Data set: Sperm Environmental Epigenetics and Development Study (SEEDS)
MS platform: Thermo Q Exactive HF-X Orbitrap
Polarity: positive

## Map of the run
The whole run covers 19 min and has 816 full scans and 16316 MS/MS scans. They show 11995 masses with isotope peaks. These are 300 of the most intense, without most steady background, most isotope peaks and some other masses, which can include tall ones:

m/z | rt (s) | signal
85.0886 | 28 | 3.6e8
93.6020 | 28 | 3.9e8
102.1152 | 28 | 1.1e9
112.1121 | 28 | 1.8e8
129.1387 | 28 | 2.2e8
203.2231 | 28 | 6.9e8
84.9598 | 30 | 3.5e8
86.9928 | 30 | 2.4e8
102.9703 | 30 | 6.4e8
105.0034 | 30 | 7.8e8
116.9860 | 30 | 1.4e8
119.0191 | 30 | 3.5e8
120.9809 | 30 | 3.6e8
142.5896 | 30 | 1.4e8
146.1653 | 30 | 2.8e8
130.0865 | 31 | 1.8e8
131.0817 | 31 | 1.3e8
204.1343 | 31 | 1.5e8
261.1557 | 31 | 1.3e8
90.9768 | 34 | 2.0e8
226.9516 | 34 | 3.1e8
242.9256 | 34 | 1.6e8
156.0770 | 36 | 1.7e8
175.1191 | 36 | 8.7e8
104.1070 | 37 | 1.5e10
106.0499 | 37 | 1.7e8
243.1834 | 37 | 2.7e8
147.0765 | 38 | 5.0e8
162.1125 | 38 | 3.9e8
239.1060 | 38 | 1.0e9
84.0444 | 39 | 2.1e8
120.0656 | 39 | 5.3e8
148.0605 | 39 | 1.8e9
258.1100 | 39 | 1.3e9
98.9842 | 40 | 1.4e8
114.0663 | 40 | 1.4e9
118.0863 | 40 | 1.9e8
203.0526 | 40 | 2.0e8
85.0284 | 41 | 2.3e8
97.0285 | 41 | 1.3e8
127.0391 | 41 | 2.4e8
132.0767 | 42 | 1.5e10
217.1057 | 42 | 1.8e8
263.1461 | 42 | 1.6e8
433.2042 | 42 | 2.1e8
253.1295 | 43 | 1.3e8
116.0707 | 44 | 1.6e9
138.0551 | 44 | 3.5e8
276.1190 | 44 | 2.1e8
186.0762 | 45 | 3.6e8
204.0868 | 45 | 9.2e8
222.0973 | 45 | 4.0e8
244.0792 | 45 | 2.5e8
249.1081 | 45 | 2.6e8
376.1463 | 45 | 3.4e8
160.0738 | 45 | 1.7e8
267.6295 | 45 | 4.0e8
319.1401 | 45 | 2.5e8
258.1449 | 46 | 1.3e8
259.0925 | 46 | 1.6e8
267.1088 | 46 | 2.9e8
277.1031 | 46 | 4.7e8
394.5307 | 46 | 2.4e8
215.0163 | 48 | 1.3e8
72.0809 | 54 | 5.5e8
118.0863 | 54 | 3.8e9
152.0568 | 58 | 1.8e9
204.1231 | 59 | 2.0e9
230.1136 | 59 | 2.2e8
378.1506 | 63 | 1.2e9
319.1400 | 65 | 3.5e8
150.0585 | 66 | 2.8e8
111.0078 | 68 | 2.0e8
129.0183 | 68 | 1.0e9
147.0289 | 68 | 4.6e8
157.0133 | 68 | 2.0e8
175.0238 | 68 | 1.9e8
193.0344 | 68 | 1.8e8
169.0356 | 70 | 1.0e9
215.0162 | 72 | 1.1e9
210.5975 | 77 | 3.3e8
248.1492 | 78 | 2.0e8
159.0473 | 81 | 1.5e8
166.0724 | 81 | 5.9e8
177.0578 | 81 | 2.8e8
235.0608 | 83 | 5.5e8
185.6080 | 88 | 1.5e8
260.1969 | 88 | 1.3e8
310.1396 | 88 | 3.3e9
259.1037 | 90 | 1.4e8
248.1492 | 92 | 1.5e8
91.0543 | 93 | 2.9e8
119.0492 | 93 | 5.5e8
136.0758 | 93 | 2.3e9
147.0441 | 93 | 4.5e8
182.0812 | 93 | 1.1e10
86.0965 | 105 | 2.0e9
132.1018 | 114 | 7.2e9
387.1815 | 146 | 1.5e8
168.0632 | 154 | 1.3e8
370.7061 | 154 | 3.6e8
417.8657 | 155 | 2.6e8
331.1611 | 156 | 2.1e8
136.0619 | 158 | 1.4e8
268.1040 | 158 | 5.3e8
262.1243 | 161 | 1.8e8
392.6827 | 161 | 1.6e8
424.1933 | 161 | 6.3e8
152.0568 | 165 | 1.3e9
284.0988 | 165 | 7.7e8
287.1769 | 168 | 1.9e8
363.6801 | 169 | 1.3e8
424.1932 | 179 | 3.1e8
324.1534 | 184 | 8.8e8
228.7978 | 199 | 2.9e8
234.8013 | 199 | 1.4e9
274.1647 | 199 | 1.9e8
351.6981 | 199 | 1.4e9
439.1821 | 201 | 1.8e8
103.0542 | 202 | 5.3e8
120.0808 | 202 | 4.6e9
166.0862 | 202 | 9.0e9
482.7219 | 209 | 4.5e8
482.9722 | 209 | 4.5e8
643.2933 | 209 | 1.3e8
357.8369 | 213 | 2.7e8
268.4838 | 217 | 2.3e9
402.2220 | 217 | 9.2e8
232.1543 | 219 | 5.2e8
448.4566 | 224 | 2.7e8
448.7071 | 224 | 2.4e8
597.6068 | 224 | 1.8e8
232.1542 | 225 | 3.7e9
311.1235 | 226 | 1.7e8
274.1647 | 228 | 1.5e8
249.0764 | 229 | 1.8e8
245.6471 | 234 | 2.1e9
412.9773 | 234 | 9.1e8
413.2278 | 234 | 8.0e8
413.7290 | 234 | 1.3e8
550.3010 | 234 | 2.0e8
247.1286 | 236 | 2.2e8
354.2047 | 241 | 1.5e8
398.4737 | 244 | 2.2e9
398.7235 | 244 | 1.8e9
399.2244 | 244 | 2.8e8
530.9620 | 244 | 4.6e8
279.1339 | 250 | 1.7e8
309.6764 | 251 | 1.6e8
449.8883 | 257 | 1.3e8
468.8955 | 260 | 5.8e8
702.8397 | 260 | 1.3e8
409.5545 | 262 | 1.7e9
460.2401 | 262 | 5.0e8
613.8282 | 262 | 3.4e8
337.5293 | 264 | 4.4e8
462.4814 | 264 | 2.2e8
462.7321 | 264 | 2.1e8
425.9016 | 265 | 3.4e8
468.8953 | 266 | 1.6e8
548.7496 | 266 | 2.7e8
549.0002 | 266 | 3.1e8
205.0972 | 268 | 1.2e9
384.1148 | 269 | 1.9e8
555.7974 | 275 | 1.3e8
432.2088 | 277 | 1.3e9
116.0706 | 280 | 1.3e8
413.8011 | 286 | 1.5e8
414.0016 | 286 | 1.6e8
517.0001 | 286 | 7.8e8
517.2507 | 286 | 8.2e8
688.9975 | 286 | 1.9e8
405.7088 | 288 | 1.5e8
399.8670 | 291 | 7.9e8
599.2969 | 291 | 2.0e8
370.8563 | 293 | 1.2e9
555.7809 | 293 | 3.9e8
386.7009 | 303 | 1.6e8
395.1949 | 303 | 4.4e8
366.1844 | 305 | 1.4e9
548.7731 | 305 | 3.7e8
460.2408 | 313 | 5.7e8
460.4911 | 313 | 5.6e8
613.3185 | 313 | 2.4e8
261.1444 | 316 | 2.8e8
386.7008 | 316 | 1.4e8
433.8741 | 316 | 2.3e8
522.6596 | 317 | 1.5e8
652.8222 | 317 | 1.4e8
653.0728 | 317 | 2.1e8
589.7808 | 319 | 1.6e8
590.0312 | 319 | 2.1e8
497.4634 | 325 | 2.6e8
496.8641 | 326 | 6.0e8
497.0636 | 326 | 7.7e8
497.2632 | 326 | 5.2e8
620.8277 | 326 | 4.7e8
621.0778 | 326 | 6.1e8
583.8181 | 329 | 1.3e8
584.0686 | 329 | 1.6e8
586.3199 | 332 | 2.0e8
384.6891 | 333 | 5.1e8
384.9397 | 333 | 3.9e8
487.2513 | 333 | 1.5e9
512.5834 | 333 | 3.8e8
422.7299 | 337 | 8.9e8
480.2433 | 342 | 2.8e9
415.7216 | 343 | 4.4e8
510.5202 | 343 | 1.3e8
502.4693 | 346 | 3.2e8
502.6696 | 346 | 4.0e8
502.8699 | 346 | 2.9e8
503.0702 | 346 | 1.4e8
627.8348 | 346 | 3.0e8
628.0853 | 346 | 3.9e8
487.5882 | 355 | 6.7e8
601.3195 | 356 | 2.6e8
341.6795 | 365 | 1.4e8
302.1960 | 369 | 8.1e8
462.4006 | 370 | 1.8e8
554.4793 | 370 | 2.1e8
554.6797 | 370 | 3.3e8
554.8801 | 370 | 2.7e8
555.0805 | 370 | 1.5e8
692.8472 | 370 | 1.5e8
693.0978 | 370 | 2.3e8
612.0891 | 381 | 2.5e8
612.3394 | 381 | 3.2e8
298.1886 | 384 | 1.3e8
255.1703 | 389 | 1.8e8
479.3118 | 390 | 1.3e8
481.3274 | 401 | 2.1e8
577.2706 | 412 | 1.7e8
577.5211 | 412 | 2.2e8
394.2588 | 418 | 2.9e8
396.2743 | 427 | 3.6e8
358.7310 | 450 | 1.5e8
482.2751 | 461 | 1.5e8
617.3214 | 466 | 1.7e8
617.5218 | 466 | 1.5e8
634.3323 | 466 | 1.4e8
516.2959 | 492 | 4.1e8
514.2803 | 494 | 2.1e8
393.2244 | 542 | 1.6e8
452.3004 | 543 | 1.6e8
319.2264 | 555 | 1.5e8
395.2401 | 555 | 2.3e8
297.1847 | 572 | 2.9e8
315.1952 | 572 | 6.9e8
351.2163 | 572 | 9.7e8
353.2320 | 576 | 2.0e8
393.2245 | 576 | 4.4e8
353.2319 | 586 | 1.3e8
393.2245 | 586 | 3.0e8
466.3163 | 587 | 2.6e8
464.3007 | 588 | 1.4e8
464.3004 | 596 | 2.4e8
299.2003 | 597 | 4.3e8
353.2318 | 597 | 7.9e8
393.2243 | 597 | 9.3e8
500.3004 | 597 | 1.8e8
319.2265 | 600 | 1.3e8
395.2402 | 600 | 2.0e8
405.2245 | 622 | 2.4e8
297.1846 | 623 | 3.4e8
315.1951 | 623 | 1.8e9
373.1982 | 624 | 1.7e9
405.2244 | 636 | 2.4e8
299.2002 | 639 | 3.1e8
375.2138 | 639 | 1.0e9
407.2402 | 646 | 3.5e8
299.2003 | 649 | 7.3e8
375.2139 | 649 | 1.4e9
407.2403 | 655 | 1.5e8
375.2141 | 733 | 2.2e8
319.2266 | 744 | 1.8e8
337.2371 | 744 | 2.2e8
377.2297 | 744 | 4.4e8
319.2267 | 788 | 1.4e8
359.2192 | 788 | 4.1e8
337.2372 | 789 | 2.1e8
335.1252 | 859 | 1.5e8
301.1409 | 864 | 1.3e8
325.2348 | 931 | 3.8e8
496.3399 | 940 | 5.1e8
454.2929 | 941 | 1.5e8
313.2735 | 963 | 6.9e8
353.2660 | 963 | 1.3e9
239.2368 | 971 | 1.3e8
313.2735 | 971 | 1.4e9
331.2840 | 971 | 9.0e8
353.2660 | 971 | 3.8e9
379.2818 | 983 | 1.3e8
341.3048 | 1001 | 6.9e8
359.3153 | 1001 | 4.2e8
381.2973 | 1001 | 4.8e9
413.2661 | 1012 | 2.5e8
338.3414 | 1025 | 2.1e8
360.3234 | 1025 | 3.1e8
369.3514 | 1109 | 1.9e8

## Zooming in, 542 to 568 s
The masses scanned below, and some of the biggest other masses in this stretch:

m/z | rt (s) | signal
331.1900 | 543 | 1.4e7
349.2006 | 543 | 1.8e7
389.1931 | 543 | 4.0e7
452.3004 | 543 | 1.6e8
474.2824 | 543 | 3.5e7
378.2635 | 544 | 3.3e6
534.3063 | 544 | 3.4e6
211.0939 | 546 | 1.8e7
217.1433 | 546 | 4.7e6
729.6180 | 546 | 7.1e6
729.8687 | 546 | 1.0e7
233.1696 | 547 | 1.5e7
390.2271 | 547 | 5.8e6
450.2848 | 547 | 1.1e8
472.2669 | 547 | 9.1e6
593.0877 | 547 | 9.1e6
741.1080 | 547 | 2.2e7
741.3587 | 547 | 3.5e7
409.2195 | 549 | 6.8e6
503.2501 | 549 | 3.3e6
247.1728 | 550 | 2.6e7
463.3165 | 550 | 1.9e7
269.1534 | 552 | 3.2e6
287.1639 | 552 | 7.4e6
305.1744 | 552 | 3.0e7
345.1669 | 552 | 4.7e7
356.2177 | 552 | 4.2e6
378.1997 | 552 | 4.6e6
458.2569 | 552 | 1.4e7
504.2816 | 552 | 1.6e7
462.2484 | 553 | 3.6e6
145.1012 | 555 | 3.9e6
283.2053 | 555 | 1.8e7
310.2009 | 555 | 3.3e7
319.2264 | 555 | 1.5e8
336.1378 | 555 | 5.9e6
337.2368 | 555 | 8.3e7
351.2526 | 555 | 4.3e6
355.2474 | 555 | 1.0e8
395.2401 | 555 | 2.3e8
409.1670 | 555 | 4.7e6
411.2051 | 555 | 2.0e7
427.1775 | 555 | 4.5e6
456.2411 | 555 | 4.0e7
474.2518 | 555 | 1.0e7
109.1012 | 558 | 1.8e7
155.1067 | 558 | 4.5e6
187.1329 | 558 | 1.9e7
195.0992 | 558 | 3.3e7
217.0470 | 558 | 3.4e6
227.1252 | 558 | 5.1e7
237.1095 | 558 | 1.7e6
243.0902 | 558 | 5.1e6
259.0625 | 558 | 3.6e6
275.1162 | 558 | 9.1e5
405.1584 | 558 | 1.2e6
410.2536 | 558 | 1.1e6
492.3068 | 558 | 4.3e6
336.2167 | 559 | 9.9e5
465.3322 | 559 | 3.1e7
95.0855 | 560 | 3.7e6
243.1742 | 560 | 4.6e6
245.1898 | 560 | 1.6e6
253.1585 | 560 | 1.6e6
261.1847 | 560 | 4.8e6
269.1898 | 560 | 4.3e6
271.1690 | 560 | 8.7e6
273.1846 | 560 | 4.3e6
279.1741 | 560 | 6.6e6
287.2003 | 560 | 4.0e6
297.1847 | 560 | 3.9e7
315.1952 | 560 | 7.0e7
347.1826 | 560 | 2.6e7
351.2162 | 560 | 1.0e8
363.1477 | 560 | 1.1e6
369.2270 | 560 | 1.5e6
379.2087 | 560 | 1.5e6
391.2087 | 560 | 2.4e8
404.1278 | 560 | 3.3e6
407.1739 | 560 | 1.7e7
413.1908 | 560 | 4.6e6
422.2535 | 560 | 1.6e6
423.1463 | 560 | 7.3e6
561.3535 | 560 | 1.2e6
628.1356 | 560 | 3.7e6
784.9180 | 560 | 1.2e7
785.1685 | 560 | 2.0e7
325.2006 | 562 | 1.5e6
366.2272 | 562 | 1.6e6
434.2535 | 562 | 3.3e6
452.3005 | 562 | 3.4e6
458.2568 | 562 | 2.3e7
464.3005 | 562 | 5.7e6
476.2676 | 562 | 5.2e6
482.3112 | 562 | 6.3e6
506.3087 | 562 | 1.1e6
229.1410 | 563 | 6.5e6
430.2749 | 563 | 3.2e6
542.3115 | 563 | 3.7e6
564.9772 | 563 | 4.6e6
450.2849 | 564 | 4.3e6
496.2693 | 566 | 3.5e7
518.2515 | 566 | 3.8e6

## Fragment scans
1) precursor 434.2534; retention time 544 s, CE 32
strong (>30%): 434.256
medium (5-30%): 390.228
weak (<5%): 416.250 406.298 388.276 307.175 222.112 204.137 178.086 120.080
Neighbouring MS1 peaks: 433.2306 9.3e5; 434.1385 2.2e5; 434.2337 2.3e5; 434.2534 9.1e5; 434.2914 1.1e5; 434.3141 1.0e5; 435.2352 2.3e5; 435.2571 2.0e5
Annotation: Best ion formula, uncertain: C24H36NO6+. This scan alone may not settle the call. Estimated probability 0.75.
Peak assignments:
434.256 precursor
390.228 C22H32NO5+ (loss of C2H4O)
222.112 C12H16NO3+
178.086 C10H12NO2+
120.080 C8H10N+

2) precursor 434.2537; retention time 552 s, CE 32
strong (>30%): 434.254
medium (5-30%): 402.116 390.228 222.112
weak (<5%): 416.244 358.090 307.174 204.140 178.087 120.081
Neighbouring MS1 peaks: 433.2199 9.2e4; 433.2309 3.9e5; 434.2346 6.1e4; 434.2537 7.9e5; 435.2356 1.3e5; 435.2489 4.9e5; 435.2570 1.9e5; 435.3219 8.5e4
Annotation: Best ion formula, uncertain: C24H36NO6+. Estimated probability 0.76.
Peak assignments:
434.254 precursor
416.244 C24H34NO5+ (loss of H2O)
390.228 C22H32NO5+ (loss of C2H4O)
222.112 C12H16NO3+
178.087 C10H12NO2+
120.081 C8H10N+

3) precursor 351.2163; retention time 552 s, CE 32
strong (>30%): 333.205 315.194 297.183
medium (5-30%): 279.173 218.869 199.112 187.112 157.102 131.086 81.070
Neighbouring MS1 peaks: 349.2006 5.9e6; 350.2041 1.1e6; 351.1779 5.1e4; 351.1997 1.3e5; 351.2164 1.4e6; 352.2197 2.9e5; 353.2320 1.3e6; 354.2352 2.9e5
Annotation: By mass alone: 157.102 C12H13+, 131.086 C10H11+, 81.070 C6H9+. Formula: undetermined. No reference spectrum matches.

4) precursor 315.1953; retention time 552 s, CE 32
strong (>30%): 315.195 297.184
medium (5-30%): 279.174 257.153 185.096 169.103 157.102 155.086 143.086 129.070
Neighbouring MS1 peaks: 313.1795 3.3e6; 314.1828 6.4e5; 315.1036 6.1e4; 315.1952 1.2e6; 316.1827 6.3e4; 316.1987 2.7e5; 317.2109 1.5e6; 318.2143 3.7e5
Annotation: Composition C20H27O3+; not identified further. Estimated probability 1.00.
Peak assignments:
315.195 precursor
297.184 C20H25O2+ (loss of H2O)
279.174 C20H23O+ (loss of 2 H2O)
257.153 C17H21O2+ (loss of C3H6O)
185.096 C13H13O+
157.102 C12H13+
155.086 C12H11+
143.086 C11H11+
129.070 C10H9+

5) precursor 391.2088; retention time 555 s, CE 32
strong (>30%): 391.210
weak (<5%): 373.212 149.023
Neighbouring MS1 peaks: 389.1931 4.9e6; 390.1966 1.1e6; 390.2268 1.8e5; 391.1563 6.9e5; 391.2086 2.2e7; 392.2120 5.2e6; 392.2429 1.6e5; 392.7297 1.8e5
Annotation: Composition C20H32NaO6+; not identified further. This scan alone may not settle the call.

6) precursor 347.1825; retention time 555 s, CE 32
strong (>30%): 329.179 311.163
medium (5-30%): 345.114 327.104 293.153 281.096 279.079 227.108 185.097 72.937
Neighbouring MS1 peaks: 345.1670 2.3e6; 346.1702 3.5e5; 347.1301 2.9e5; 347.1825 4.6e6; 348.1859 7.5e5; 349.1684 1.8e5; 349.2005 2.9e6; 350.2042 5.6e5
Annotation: Formula: undetermined. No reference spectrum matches.

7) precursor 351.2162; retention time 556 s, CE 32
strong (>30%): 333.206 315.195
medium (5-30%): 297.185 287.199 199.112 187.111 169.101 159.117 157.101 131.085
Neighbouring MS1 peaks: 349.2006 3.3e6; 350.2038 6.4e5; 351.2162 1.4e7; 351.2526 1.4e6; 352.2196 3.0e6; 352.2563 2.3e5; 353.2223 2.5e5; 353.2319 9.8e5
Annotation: Composition C20H31O5+; not identified further. Estimated probability 1.00.
Peak assignments:
333.206 C20H29O4+ (loss of H2O)
315.195 C20H27O3+ (loss of 2 H2O)
297.185 C20H25O2+ (loss of 3 H2O)
187.111 C13H15O+
169.101 C13H13+
159.117 C12H15+
157.101 C12H13+
131.085 C10H11+

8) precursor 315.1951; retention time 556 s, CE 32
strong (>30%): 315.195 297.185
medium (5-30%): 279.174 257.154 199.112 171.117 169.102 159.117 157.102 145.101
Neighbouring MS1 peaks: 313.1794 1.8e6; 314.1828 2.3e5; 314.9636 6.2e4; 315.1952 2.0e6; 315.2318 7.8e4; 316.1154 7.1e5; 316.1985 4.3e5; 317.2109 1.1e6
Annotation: Appears at about the same time as scan 7, which has this ion among its fragments, so it may be a piece formed before the scan. Without that clue: Composition C20H27O3+; not identified further. Estimated probability 1.00.
Peak assignments:
315.195 precursor
297.185 C20H25O2+ (loss of H2O)
279.174 C20H23O+ (loss of 2 H2O)
257.154 C17H21O2+ (loss of C3H6O)
199.112 C14H15O+
171.117 C13H15+
169.102 C13H13+
159.117 C12H15+
157.102 C12H13+
145.101 C11H13+

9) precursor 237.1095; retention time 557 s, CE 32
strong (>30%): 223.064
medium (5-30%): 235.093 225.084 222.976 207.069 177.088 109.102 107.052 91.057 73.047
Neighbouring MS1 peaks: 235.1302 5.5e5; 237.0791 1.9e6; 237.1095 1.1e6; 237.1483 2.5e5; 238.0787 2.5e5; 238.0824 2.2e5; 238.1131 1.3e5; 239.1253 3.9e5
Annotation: Likely siloxane background ion. Estimated probability 0.95. The spectrum may be mixed.

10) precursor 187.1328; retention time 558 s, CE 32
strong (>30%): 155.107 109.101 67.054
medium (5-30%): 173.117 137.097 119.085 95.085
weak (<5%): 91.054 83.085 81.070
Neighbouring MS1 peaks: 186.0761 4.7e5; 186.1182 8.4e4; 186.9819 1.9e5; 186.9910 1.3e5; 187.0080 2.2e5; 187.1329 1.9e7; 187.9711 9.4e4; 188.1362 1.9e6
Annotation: Composition C10H19O3+; not identified further. Estimated probability 1.00.
Peak assignments:
173.117 C9H17O3+ (loss of CH2)
155.107 C9H15O2+ (loss of CH4O)
137.097 C9H13O+
119.085 C9H11+
109.101 C8H13+ (loss of C2H6O3)
95.085 C7H11+ (loss of C3H8O3)
83.085 C6H11+
81.070 C6H9+
67.054 C5H7+

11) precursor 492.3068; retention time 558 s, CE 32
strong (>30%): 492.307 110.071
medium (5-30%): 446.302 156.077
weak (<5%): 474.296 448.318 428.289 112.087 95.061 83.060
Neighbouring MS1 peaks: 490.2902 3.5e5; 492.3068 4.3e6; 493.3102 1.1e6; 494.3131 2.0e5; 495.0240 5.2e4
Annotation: C26H42N3O6+; most likely C26H41N3O6 as [M+H]+. No structure assigned. Estimated probability 0.81. Class: Carboxylic acids and derivatives.
Chance of each structure for C26H41N3O6 [M+H]+:
CCCCCC(O)C=CC1C(O)CC(=O)C1CCCCCCC(=O)NC(Cc1cnc[nH]1)C(=O)O (in silico): 0.13
CCCCCC(O)C=CC1C2CC(OO2)C1CCCCCCC(=O)NC(Cc1cnc[nH]1)C(=O)O (in silico): 0.03
none of these: 0.84
Peak assignments:
492.307 precursor
474.296 C26H40N3O5+ (loss of H2O)
448.318 C25H42N3O4+ (loss of CO2)
446.302 C25H40N3O4+ (loss of CH2O2)
156.077 C6H10N3O2+
112.087 C5H10N3+
110.071 C5H8N3+
95.061 C5H7N2+
83.060 C4H7N2+

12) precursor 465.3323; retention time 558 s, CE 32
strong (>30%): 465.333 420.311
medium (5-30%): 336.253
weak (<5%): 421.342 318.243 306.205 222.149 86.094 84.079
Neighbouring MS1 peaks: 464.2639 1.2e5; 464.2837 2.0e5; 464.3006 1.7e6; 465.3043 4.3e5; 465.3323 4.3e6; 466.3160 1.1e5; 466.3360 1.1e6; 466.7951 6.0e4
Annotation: Best ion formula, uncertain: C26H45N2O5+. Estimated probability 0.83.
Peak assignments:
465.333 precursor
420.311 C25H42NO4+ (loss of CH3NO)
336.253 C20H34NO3+

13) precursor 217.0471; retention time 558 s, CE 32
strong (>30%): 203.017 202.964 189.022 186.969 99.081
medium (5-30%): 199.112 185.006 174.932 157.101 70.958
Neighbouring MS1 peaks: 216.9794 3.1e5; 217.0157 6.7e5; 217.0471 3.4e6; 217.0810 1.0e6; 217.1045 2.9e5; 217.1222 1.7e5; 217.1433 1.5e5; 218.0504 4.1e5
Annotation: Best ion formula, uncertain: C10H10NaO4+. Another ion of the same compound would help confirm this. Some main peaks are unassigned, so the spectrum may be mixed.

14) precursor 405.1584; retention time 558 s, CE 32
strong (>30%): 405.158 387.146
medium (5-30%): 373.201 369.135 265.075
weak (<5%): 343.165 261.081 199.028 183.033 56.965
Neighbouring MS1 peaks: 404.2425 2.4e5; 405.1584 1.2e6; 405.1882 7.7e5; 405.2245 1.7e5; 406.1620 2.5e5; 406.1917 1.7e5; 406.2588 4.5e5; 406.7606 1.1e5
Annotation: Likely metal adduct ion. Estimated probability 0.64.

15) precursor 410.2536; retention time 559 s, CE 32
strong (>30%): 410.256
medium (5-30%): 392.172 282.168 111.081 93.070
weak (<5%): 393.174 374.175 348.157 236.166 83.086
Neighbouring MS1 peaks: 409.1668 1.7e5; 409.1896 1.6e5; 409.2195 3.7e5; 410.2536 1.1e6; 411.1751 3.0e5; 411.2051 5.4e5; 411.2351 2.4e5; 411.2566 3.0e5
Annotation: Composition C22H36NO6+; not identified further. Another ion of the same compound would help confirm this.

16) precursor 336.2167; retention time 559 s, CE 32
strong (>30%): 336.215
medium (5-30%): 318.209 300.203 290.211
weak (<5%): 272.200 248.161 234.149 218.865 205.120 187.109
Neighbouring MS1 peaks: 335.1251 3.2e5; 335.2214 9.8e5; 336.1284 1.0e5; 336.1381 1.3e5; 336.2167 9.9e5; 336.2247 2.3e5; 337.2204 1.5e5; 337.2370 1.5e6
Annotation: Losses from the precursor: CH2O2 to 290.211, CH2O2 + H2O to 272.200. Formula: undetermined. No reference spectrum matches.

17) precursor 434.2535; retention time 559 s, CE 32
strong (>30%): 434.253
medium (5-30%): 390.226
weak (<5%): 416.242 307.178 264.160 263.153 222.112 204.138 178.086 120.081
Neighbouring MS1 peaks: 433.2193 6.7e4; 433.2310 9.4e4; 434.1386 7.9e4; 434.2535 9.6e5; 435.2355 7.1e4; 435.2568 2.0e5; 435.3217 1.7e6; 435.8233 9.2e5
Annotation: Best ion formula, uncertain: C24H36NO6+. Estimated probability 0.76.
Peak assignments:
434.253 precursor
416.242 C24H34NO5+ (loss of H2O)
307.178 C17H25NO4+•
264.160 C15H22NO3+
263.153 C15H21NO3+•
222.112 C12H16NO3+
204.138 C13H18NO+
178.086 C10H12NO2+
120.081 C8H10N+

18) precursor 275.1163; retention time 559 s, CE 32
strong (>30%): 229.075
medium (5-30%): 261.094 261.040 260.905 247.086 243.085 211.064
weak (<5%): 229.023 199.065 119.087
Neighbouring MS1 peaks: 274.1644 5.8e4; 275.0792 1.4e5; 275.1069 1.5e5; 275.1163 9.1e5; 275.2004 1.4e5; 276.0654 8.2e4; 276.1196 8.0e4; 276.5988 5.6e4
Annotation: Likely metal adduct ion. Estimated probability 0.67.

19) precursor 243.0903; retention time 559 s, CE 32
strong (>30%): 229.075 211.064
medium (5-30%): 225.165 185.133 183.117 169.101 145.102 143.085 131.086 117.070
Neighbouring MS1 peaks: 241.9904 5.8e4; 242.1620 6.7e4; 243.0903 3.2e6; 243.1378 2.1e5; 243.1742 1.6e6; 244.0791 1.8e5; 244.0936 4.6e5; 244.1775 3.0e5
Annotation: Likely metal adduct ion. This scan alone may not settle the call. Estimated probability 0.87.

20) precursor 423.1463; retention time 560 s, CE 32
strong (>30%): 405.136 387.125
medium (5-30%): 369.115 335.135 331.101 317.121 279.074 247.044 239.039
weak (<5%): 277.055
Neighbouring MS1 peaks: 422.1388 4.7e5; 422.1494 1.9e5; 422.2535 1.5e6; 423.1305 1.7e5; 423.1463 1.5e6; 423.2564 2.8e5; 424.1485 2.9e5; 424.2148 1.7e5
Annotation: Losses from the precursor: H2O to 405.136, 2 H2O to 387.125, 3 H2O to 369.115. Formula: undetermined. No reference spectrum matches.

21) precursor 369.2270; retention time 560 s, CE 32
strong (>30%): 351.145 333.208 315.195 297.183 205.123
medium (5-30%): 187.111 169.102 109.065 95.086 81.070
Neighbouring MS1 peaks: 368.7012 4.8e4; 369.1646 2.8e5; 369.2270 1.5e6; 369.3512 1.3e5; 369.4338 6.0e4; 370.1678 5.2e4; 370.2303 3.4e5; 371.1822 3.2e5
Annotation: Appears at about the same time as scan 5, and together they fit one molecule, C20H32O6, as [M+Na]+ there and [M+H]+ here. That would make the ion C20H33O6+.
Peak assignments:
315.195 C20H27O3+ (loss of 3 H2O)
205.123 C13H17O2+
187.111 C13H15O+
169.102 C13H13+
109.065 C7H9O+
95.086 C7H11+
81.070 C6H9+

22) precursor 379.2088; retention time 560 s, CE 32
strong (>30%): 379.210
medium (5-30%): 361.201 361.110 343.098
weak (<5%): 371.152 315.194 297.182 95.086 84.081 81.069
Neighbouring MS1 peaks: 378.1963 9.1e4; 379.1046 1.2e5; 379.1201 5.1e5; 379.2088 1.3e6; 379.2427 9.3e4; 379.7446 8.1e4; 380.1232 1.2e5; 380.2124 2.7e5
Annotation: Losses from the precursor: CH2O2 + H2O to 315.194. By mass alone: 95.086 C7H11+, 84.081 C5H10N+, 81.069 C6H9+. Formula: undetermined. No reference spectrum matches.

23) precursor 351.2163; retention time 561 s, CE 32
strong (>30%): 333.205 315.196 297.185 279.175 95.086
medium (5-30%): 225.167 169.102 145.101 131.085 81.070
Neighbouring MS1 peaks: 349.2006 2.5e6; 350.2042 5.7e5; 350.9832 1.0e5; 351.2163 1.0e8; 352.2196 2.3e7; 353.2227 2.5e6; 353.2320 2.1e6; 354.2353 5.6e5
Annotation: Comes out with scan 21, and together they fit one molecule, C20H32O6, as [M+H]+ there and [M+H-H2O]+ here. So this ion is probably C20H31O5+.
Peak assignments:
315.196 C20H27O3+ (loss of 2 H2O)
297.185 C20H25O2+ (loss of 3 H2O)
279.175 C20H23O+
169.102 C13H13+
145.101 C11H13+
131.085 C10H11+
95.086 C7H11+
81.070 C6H9+

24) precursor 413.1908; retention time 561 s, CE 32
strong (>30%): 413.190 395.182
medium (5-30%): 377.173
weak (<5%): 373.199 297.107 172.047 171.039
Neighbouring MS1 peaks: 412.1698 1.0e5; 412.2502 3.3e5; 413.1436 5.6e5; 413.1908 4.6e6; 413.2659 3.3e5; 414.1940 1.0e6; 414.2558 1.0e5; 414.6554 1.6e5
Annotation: Appears at about the same time as scan 21, and together they fit one molecule, C20H32O6, as [M+H]+ there and [M+2Na-H]+ here. Going by this scan only: Losses from the precursor: H2O to 395.182. Formula: undetermined. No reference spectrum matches.

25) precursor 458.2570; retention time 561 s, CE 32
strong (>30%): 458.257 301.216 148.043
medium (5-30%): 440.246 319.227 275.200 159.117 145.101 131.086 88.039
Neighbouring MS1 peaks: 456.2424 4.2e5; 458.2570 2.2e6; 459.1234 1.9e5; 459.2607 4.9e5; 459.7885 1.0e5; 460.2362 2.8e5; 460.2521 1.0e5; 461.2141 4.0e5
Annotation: Composition C23H40NO6S+; not identified further. Estimated probability 0.99.
Peak assignments:
458.257 precursor
440.246 C23H38NO5S+ (loss of H2O)
319.227 C20H31O3+
301.216 C20H29O2+
275.200 C18H27O2+
159.117 C12H15+
148.043 C5H10NO2S+
145.101 C11H13+
131.086 C10H11+
88.039 C3H6NO2+

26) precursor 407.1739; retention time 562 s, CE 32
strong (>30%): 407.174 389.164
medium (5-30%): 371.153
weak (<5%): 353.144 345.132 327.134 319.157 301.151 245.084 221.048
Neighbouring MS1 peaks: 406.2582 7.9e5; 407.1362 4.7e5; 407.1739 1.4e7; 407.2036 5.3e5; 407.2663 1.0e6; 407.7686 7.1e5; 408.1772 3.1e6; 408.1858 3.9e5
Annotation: Losses from the precursor: H2O to 389.164, 2 H2O to 371.153, 3 H2O to 353.144. Ranked ion formulas (unconfirmed): C19H24FN4O5+ 0.16. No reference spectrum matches.

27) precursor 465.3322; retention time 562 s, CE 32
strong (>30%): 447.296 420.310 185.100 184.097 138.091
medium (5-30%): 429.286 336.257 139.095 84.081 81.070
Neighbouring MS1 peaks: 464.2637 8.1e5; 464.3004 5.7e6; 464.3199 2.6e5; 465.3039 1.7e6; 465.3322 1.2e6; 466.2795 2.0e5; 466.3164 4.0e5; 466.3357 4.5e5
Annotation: Best ion formula, uncertain: C26H45N2O5+. This scan alone may not settle the call. Estimated probability 0.86. The spectrum may be mixed.
Peak assignments:
429.286 C26H39NO4+•
420.310 C25H42NO4+ (loss of CH3NO)
336.257 C23H32N2+•
184.097 C9H14NO3+
138.091 C8H12NO+
84.081 C5H10N+
81.070 C6H9+

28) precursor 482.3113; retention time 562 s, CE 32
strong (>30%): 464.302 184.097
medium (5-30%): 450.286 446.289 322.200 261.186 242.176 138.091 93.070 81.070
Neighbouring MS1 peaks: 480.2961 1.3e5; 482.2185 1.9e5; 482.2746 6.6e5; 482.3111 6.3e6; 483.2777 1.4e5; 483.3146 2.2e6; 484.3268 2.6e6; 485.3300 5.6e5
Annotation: Composition C26H44NO7+; not identified further. Estimated probability 0.99.
Peak assignments:
464.302 C26H42NO6+ (loss of H2O)
450.286 C25H40NO6+ (loss of CH4O)
446.289 C26H40NO5+ (loss of 2 H2O)
242.176 C13H24NO3+
184.097 C9H14NO3+
138.091 C8H12NO+
93.070 C7H9+
81.070 C6H9+

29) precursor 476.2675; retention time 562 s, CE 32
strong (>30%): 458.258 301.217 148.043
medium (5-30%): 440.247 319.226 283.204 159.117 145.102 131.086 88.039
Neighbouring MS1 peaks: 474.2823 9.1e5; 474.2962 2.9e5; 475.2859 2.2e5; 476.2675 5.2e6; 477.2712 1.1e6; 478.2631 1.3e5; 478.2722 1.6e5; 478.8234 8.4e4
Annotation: C23H42NO7S+; most likely C23H41NO7S as [M+H]+. No structure assigned. Estimated probability 0.98. Class: Fatty Acyls.
Peak assignments:
458.258 C23H40NO6S+ (loss of H2O)
440.247 C23H38NO5S+ (loss of 2 H2O)
301.217 C20H29O2+
159.117 C12H15+
148.043 C5H10NO2S+
145.102 C11H13+
131.086 C10H11+
88.039 C3H6NO2+

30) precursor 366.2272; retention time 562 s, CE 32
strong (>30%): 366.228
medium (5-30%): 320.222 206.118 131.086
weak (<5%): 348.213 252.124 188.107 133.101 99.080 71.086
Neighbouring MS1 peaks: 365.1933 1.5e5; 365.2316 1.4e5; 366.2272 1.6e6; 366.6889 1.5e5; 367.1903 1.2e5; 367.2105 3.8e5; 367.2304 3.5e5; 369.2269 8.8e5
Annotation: Composition C20H32NO5+; not identified further. Estimated probability 0.99.
Peak assignments:
366.228 precursor
320.222 C19H30NO3+ (loss of CH2O2)
252.124 C13H18NO4+
206.118 C12H16NO2+
188.107 C12H14NO+
133.101 C10H13+
131.086 C10H11+
99.080 C6H11O+
71.086 C5H11+

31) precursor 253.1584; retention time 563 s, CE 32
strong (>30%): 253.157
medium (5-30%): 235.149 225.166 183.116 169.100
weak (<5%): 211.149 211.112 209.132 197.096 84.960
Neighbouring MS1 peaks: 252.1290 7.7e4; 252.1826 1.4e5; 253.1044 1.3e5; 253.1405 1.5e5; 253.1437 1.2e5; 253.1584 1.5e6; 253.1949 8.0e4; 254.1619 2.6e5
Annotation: Losses from the precursor: C2H2O to 211.149, C3H6 to 211.112, C4H8 to 197.096. Formula: undetermined. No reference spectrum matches.

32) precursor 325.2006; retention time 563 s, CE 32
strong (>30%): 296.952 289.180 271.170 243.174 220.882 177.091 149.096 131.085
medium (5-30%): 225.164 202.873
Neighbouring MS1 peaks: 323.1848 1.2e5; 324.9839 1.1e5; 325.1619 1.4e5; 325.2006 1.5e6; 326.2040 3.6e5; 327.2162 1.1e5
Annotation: C18H29O5+; most likely C18H28O5 as [M+H]+. No structure assigned. Estimated probability 0.86.
Peak assignments:
289.180 C18H25O3+ (loss of 2 H2O)
271.170 C18H23O2+ (loss of 3 H2O)
243.174 C17H23O+
225.164 C17H21+
177.091 C11H13O2+
149.096 C10H13O+
131.085 C10H11+

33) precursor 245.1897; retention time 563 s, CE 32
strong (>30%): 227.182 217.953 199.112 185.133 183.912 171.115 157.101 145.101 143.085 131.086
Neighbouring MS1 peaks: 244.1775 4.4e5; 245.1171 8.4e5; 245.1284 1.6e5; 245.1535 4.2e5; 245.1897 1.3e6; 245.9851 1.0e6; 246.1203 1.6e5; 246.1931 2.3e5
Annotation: By mass alone: 157.101 C12H13+, 145.101 C11H13+, 143.085 C11H11+, 131.086 C10H11+. Formula: undetermined. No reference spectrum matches. The spectrum may be mixed.

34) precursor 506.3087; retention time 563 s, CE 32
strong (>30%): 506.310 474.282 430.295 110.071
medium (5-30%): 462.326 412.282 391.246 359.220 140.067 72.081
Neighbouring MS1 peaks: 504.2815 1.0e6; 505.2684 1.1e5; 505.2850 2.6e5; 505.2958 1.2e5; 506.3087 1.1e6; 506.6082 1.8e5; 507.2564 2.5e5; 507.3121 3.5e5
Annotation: Losses from the precursor: CH4O to 474.282. By mass alone: 110.071 C5H8N3+, 72.081 C4H10N+. Often a marker: 110.071 (histidine immonium); isomers are possible. Formula: undetermined. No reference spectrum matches.

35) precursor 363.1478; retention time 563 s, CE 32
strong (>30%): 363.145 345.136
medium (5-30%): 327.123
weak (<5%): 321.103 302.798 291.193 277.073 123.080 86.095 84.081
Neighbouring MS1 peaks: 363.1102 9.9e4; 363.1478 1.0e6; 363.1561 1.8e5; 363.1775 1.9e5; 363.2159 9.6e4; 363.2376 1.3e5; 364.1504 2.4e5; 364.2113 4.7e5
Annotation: Losses from the precursor: H2O to 345.136. By mass alone: 84.081 C5H10N+. Formula: undetermined. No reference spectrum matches.

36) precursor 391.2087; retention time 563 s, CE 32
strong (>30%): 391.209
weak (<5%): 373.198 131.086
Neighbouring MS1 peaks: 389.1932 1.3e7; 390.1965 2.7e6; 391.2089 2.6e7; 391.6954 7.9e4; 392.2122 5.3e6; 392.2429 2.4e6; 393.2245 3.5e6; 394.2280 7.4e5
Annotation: Comes out with scan 21, and together they fit one molecule, C20H32O6, as [M+H]+ there and [M+Na]+ here. That would make the ion C20H32NaO6+.
Peak assignments:
391.209 precursor
373.198 C20H30NaO5+ (loss of H2O)
131.086 C10H11+

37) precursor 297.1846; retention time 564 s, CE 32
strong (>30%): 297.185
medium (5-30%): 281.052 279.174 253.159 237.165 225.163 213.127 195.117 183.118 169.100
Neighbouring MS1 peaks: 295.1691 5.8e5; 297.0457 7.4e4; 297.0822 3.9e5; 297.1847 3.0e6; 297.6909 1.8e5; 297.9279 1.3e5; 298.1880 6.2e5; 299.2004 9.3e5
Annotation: Comes out with scan 4, and together they fit one molecule, C20H26O3, as [M+H]+ there and [M+H-H2O]+ here. Without that clue: Losses from the precursor: H2O to 279.174, C2H4O2 to 237.165. Formula: undetermined. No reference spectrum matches.

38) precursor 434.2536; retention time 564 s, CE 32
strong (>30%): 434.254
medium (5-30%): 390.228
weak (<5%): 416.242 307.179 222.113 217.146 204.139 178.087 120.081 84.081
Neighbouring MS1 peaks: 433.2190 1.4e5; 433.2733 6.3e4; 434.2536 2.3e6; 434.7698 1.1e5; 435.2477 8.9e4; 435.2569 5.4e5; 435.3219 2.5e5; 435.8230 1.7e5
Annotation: Best ion formula, uncertain: C24H36NO6+. Estimated probability 0.76.
Peak assignments:
434.254 precursor
416.242 C24H34NO5+ (loss of H2O)
390.228 C22H32NO5+ (loss of C2H4O)
307.179 C17H25NO4+•
222.113 C12H16NO3+
217.146 C14H19NO+•
204.139 C13H18NO+
178.087 C10H12NO2+
120.081 C8H10N+
84.081 C5H10N+

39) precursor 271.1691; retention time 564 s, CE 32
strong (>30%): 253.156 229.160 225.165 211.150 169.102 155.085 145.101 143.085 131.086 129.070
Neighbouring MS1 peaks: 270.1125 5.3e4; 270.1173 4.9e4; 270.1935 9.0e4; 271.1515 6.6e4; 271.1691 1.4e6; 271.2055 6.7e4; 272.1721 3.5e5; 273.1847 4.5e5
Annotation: By mass alone: 169.102 C13H13+, 155.085 C12H11+, 145.101 C11H13+, 143.085 C11H11+, 131.086 C10H11+, 129.070 C10H9+. Formula: undetermined. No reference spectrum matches.

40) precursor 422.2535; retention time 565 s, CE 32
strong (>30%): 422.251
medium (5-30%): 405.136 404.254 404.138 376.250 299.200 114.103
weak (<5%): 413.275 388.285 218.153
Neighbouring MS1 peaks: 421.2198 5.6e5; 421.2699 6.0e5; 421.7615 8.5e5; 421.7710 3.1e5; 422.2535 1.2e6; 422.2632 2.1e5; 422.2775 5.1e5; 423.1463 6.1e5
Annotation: By mass alone: 114.103 C5H12N3+. Formula: undetermined. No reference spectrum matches. The spectrum may be mixed.

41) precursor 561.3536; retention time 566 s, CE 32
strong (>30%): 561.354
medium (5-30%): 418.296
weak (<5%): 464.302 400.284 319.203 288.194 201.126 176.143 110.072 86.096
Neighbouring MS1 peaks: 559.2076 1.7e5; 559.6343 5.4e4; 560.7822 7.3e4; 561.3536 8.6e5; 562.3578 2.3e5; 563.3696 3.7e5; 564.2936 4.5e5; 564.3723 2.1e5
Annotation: By mass alone: 86.096 C5H12N+. Often a marker: 86.096 (leucine or isoleucine immonium); isomers are possible. Formula: undetermined. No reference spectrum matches.

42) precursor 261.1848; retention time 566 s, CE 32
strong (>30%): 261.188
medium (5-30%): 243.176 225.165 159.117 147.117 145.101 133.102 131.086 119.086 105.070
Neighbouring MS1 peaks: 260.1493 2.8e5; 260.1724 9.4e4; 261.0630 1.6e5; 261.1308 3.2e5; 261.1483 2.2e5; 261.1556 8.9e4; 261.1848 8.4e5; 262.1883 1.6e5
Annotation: Losses from the precursor: 2 H2O to 225.165. By mass alone: 159.117 C12H15+, 147.117 C11H15+, 145.101 C11H13+, 133.102 C10H13+, 131.086 C10H11+, 119.086 C9H11+, 105.070 C8H9+. Formula: undetermined. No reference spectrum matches. The spectrum may be mixed.

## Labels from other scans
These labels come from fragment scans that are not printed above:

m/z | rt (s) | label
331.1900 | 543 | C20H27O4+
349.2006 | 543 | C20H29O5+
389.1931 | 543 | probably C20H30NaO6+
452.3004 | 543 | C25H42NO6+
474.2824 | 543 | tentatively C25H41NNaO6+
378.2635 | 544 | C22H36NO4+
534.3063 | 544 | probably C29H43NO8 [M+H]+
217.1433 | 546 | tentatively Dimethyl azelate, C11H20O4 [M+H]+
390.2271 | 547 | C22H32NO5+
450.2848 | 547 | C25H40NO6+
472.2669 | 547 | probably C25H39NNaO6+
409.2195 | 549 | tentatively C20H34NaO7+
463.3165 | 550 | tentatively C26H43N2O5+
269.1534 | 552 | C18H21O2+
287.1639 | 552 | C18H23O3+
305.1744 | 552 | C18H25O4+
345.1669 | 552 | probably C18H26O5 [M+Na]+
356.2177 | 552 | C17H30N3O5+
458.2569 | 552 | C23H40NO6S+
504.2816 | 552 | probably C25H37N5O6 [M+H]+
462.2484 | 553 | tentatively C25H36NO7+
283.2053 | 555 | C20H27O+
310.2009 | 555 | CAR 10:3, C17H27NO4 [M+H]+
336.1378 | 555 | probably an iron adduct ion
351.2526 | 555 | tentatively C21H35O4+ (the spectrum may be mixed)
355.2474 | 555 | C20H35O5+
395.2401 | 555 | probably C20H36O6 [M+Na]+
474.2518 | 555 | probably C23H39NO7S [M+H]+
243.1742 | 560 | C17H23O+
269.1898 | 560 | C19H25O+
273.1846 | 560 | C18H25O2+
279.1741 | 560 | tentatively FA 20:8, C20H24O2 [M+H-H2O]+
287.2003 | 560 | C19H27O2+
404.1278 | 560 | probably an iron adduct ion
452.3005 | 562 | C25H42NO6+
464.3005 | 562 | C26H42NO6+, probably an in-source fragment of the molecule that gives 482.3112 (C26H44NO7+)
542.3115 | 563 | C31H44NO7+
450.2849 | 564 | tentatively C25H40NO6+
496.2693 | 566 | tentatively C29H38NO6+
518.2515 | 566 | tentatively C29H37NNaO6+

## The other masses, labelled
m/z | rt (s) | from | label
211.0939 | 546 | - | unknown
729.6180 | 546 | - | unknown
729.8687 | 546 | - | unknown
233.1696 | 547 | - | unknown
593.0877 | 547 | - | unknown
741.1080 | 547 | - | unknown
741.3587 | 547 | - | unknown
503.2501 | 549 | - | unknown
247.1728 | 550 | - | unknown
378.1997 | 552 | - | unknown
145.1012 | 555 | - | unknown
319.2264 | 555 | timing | probably [M+H-2H2O]+ of the molecule that gives 355.2474 (C20H34O5)
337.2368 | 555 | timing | probably [M+H-H2O]+ of the molecule that gives 355.2474 (C20H34O5)
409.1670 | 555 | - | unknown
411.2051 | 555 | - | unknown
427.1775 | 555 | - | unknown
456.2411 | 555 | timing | probably [M+H-H2O]+ of the molecule that gives 474.2518 (C23H39NO7S)
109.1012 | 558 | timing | probably an in-source fragment of the molecule that gives 187.1329 (C10H19O3+)
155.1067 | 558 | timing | probably an in-source fragment of the molecule that gives 187.1329 (C10H19O3+)
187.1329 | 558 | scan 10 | C10H19O3+
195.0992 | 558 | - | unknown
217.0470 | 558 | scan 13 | tentatively C10H10NaO4+ (the spectrum may be mixed)
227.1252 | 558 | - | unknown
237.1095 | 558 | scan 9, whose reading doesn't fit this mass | unknown
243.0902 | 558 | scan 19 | probably a metal adduct ion
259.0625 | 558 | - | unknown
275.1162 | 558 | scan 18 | probably a metal adduct ion
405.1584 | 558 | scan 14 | probably a metal adduct ion
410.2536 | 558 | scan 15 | probably C22H36NO6+
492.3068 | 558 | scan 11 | probably C26H41N3O6 [M+H]+
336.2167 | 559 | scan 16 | unknown
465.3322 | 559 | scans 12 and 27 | tentatively C26H45N2O5+
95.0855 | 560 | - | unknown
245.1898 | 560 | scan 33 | unknown
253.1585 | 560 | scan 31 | unknown
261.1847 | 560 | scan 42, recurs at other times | unknown (perhaps background, or a peak's tail)
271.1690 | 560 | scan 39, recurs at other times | unknown (perhaps background, or a peak's tail)
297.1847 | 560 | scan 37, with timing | probably [M+H]+ of the molecule that gives 279.1741 (tentatively FA 20:8)
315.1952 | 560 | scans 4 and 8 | C20H27O3+
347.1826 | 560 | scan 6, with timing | probably [M+Na]+ of the molecule that gives 325.2006 (C18H28O5)
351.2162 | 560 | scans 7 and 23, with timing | probably [M+H-H2O]+ of the molecule that gives 369.2270 (C20H32O6)
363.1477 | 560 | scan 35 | unknown
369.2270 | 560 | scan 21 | probably C20H32O6 [M+H]+
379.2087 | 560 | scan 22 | unknown
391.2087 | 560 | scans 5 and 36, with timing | probably [M+Na]+ of the molecule that gives 369.2270 (C20H32O6)
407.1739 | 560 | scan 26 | unknown
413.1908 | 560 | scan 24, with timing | probably [M+2Na-H]+ of the molecule that gives 369.2270 (C20H32O6)
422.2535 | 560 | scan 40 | unknown
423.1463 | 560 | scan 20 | unknown
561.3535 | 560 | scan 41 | unknown
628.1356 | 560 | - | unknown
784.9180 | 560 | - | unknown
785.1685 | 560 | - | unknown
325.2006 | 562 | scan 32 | probably C18H28O5 [M+H]+
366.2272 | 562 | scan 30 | C20H32NO5+
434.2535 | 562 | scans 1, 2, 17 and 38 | tentatively C24H36NO6+
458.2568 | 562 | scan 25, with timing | probably [M+H-H2O]+ of the molecule that gives 476.2676 (C23H41NO7S)
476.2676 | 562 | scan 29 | probably C23H41NO7S [M+H]+
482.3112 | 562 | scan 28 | C26H44NO7+
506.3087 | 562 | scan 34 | unknown
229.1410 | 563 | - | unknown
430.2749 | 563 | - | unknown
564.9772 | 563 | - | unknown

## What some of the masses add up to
- At 555 s, 2 masses probably come from one molecule, C23H39NO7S: 474.2518 [M+H]+ and 456.2411 [M+H-H2O]+.
- At 555 s, 3 masses probably come from one molecule, C20H34O5: 355.2474 [M+H]+, 337.2368 [M+H-H2O]+ and 319.2264 [M+H-2H2O]+.
- At 560 s, 2 masses probably come from one molecule, tentatively FA 20:8 (C20H24O2): 279.1741 [M+H-H2O]+ and 297.1847 [M+H]+.
- At 560 s, 4 masses probably come from one molecule, C20H32O6: 369.2270 [M+H]+, 391.2087 [M+Na]+, 351.2162 [M+H-H2O]+ and 413.1908 [M+2Na-H]+.
- At 562 s, 2 masses probably come from one molecule, C23H41NO7S: 476.2676 [M+H]+ and 458.2568 [M+H-H2O]+.
- At 562 s, 2 masses probably come from one molecule, C18H28O5: 325.2006 [M+H]+ and 347.1826 [M+Na]+.